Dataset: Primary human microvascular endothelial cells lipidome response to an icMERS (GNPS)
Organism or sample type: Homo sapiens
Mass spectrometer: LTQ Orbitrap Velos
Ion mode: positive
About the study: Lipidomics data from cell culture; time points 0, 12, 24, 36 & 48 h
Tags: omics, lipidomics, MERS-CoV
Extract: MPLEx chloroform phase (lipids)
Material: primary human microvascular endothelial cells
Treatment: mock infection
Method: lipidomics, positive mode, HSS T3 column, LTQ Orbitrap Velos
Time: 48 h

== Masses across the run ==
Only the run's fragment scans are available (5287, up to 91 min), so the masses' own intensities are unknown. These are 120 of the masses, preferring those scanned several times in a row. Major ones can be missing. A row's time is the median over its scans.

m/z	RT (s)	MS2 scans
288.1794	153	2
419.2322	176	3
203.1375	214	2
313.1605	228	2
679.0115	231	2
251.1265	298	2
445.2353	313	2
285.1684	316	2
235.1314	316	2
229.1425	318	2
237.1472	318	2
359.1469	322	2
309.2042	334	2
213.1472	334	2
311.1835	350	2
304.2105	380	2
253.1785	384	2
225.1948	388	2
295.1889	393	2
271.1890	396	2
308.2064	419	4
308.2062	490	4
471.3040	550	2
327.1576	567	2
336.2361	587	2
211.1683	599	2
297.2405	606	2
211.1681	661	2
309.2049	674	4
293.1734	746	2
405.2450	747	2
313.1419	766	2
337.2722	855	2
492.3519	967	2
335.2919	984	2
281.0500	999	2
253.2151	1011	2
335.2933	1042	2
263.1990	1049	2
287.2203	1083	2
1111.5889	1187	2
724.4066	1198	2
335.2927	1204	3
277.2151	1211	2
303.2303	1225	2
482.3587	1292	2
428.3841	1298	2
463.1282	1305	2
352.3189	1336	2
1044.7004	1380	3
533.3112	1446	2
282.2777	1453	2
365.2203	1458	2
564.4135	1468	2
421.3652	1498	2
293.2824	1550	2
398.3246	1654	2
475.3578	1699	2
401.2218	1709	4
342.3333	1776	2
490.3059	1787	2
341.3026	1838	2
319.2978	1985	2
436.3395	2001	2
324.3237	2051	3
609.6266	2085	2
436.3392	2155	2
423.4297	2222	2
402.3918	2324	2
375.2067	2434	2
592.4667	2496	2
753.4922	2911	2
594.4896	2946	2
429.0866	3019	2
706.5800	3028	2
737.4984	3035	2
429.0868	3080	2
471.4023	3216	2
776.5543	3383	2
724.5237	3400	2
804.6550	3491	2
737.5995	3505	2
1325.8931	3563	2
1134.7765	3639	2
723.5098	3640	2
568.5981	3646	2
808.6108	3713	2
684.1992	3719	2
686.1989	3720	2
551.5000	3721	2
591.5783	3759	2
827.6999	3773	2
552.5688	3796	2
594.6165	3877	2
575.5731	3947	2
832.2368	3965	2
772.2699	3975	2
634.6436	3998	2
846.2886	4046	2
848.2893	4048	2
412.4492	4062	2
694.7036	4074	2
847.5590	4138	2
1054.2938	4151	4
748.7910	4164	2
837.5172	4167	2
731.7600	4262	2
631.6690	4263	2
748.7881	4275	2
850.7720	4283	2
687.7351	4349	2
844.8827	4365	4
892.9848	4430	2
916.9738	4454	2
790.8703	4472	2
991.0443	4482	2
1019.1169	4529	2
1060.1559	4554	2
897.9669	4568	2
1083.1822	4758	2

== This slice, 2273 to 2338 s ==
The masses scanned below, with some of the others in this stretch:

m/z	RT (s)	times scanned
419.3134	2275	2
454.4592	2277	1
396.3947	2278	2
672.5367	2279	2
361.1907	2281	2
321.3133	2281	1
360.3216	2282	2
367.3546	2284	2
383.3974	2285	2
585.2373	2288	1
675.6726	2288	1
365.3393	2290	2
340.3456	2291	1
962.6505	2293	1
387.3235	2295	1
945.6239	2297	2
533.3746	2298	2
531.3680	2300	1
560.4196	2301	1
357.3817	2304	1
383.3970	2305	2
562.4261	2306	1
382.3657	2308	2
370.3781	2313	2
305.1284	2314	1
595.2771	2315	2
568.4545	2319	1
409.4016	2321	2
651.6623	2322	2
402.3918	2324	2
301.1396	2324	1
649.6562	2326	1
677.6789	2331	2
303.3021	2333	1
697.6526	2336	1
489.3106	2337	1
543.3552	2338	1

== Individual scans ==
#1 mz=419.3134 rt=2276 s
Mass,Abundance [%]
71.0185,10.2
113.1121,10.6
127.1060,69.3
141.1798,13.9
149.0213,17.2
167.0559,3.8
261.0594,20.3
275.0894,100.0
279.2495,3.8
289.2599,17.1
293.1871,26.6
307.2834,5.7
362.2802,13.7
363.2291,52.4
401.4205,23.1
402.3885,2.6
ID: Ion formula probably C26H43O4+. This scan alone may not settle the call. Much of the strong signal is not assigned to this ion.

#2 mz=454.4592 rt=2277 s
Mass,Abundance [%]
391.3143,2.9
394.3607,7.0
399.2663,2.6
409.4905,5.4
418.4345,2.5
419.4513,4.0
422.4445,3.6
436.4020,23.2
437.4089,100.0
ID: Ion formula probably C29H60NO2+. Much of the strong signal is not assigned to this ion.

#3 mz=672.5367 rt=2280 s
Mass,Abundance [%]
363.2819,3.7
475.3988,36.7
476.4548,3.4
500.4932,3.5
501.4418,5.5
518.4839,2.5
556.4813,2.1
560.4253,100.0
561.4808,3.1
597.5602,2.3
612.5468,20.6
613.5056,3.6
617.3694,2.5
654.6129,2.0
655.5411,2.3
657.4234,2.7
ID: Ion formula probably C38H74NO8+. Estimated probability 0.54.
Peaks: 475.3988 C27H55O6+

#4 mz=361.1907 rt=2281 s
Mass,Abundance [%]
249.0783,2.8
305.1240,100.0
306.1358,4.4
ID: Ion formula probably C21H30O3P+. This scan alone may not settle the call. Much of the strong signal is not assigned to this ion.

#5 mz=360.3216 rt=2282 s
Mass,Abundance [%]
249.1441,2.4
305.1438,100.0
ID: The ion is C22H43NNaO+. Another ion of the same compound would help confirm this. Much of the strong signal is not assigned to this ion.

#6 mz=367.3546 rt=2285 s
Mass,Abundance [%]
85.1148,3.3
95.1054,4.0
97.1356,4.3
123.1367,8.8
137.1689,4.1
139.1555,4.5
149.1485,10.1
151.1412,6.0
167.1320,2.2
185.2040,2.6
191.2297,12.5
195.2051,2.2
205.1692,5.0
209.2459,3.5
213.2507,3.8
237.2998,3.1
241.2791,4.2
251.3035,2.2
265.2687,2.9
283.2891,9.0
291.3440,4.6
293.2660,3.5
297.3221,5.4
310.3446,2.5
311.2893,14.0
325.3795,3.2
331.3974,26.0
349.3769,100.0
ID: The ion is C24H47O2+. This scan alone may not settle the call. Much of the strong signal is not assigned to this ion.

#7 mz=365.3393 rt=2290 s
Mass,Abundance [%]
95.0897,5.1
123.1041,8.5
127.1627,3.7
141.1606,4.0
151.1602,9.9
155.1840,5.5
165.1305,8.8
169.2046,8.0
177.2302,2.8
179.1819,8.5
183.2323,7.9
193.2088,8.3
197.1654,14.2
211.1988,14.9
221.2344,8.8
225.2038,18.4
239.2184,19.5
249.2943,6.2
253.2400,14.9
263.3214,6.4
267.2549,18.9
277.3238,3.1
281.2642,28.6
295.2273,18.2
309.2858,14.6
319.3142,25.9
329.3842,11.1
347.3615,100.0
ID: The ion is C24H45O2+. This scan alone may not settle the call. Much of the strong signal is not assigned to this ion.

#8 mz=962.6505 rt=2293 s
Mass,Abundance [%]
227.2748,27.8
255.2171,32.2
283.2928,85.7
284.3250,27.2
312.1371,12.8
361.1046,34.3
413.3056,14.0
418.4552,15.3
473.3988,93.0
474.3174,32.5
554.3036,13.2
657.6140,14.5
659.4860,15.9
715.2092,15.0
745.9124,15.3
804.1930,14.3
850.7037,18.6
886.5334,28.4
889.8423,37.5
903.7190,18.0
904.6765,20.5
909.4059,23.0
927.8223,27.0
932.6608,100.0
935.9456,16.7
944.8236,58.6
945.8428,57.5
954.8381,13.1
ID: Ion formula probably C58H94NO6P2+. Another ion of the same compound would help confirm this.

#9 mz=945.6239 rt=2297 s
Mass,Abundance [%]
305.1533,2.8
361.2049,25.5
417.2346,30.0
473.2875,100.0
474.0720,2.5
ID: Ion formula probably C58H91O6P2+. Another ion of the same compound would help confirm this.

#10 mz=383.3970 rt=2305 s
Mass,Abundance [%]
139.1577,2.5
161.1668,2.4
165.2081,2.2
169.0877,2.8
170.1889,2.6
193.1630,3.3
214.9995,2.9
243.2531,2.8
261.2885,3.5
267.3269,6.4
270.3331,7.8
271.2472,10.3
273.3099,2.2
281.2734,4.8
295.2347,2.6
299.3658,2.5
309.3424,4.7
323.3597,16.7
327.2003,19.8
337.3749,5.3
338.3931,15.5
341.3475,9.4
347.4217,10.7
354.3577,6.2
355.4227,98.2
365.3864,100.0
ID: Ion formula probably C24H51N2O+.

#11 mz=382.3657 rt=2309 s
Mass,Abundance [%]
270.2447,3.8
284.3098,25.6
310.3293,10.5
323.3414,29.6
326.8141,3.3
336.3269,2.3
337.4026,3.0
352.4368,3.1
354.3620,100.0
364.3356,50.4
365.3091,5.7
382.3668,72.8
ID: The ion is C24H48NO2+. This scan alone may not settle the call.

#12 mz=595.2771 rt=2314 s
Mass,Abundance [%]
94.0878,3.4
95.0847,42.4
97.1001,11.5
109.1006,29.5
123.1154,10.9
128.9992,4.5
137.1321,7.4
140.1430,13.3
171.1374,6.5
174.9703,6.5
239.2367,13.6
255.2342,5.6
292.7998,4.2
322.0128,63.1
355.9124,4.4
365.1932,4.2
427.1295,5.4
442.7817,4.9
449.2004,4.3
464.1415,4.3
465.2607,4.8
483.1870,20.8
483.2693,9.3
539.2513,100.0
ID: Low-mass fragments fit 171.1374 C10H19O2+, 140.1430 C9H18N+, 137.1321 C10H17+, 109.1006 C8H13+, 97.1001 C7H13+, 95.0847 C7H11+. No confident formula. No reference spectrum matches.

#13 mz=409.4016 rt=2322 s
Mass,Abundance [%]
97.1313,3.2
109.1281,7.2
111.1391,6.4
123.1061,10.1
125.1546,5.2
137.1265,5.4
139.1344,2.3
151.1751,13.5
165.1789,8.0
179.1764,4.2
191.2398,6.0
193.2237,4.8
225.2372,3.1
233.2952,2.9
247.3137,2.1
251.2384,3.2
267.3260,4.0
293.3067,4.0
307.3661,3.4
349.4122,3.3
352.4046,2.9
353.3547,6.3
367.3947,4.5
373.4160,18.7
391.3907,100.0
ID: Ion formula probably C27H53O2+. Estimated probability 0.58.
Peaks: 391.3907 C27H51O+

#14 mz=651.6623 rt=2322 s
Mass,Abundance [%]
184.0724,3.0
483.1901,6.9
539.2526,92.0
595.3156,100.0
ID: Ion formula probably C42H85N2O2+. The selected precursor is its M+2 isotope peak.

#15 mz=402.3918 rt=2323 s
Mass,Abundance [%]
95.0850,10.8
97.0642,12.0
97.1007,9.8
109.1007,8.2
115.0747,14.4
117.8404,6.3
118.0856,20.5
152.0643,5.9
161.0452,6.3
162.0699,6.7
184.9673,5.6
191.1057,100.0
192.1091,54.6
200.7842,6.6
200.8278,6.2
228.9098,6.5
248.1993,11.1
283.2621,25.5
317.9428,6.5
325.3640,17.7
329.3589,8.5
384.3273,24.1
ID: Low-mass fragments fit 118.0856 C5H12NO2+, 109.1007 C8H13+, 97.1007 C7H13+, 95.0850 C7H11+. No confident formula. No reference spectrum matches.

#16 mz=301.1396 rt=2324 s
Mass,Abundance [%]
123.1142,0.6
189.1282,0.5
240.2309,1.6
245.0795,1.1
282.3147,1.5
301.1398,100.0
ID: Ion formula probably C16H22NaO4+.

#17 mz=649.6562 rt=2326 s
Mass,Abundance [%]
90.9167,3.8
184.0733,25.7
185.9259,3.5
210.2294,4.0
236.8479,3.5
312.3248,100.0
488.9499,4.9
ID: Ion formula probably C42H85N2O2+. Estimated probability 0.74.
Peaks: 312.3248 C20H42NO+

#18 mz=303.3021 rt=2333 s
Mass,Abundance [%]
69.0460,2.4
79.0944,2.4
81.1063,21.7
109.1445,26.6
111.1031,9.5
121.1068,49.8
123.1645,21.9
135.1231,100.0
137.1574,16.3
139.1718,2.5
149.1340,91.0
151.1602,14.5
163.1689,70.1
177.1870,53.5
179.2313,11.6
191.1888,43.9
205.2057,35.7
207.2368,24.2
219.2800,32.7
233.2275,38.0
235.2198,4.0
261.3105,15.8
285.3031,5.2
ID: Ion formula probably C22H39+. This scan alone may not settle the call. Much of the strong signal is not assigned to this ion.

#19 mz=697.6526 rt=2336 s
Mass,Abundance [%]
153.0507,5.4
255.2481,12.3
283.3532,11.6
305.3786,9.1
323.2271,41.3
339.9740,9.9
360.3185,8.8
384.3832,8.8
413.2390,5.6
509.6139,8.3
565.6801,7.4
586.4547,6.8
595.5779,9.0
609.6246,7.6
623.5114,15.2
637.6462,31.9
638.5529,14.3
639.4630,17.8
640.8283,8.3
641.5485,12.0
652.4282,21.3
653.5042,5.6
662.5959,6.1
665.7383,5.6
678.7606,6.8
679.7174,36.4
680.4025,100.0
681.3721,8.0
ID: The ion is C44H86N2NaO2+. Another ion of the same compound would help confirm this. Much of the strong signal is not assigned to this ion.

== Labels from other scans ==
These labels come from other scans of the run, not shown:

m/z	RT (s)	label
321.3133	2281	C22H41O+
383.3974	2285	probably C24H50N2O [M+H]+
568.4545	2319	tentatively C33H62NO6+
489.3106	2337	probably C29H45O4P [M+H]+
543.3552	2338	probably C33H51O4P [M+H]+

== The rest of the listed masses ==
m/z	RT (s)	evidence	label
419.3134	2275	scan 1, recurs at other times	tentatively C26H43O4+ (the spectrum may be mixed) (perhaps background, or a peak's tail)
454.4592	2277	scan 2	tentatively C29H60NO2+ (the spectrum may be mixed)
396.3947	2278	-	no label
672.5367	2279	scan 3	tentatively C38H74NO8+
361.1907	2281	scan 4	tentatively C21H30O3P+ (the spectrum may be mixed)
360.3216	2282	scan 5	probably C22H43NNaO+ (the spectrum may be mixed)
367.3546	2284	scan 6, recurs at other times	probably C24H47O2+ (the spectrum may be mixed) (perhaps background, or a peak's tail)
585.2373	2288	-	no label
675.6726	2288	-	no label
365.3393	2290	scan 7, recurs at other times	probably C24H45O2+ (the spectrum may be mixed) (perhaps background, or a peak's tail)
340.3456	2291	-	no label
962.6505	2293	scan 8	tentatively C58H94NO6P2+
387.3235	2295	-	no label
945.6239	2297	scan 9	tentatively C58H91O6P2+
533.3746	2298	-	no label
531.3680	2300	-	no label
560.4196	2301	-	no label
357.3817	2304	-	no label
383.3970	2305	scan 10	tentatively C24H51N2O+
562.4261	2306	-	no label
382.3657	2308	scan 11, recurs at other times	probably C24H48NO2+ (perhaps background, or a peak's tail)
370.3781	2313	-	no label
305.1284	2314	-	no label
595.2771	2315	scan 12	no label
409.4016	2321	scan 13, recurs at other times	tentatively C27H53O2+ (perhaps background, or a peak's tail)
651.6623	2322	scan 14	perhaps an isotope peak of C42H85N2O2+
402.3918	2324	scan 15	no label
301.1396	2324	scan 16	tentatively C16H22NaO4+
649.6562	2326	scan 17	tentatively C42H85N2O2+
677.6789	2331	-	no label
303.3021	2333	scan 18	tentatively C22H39+ (the spectrum may be mixed)
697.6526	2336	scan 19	probably C44H86N2NaO2+ (the spectrum may be mixed)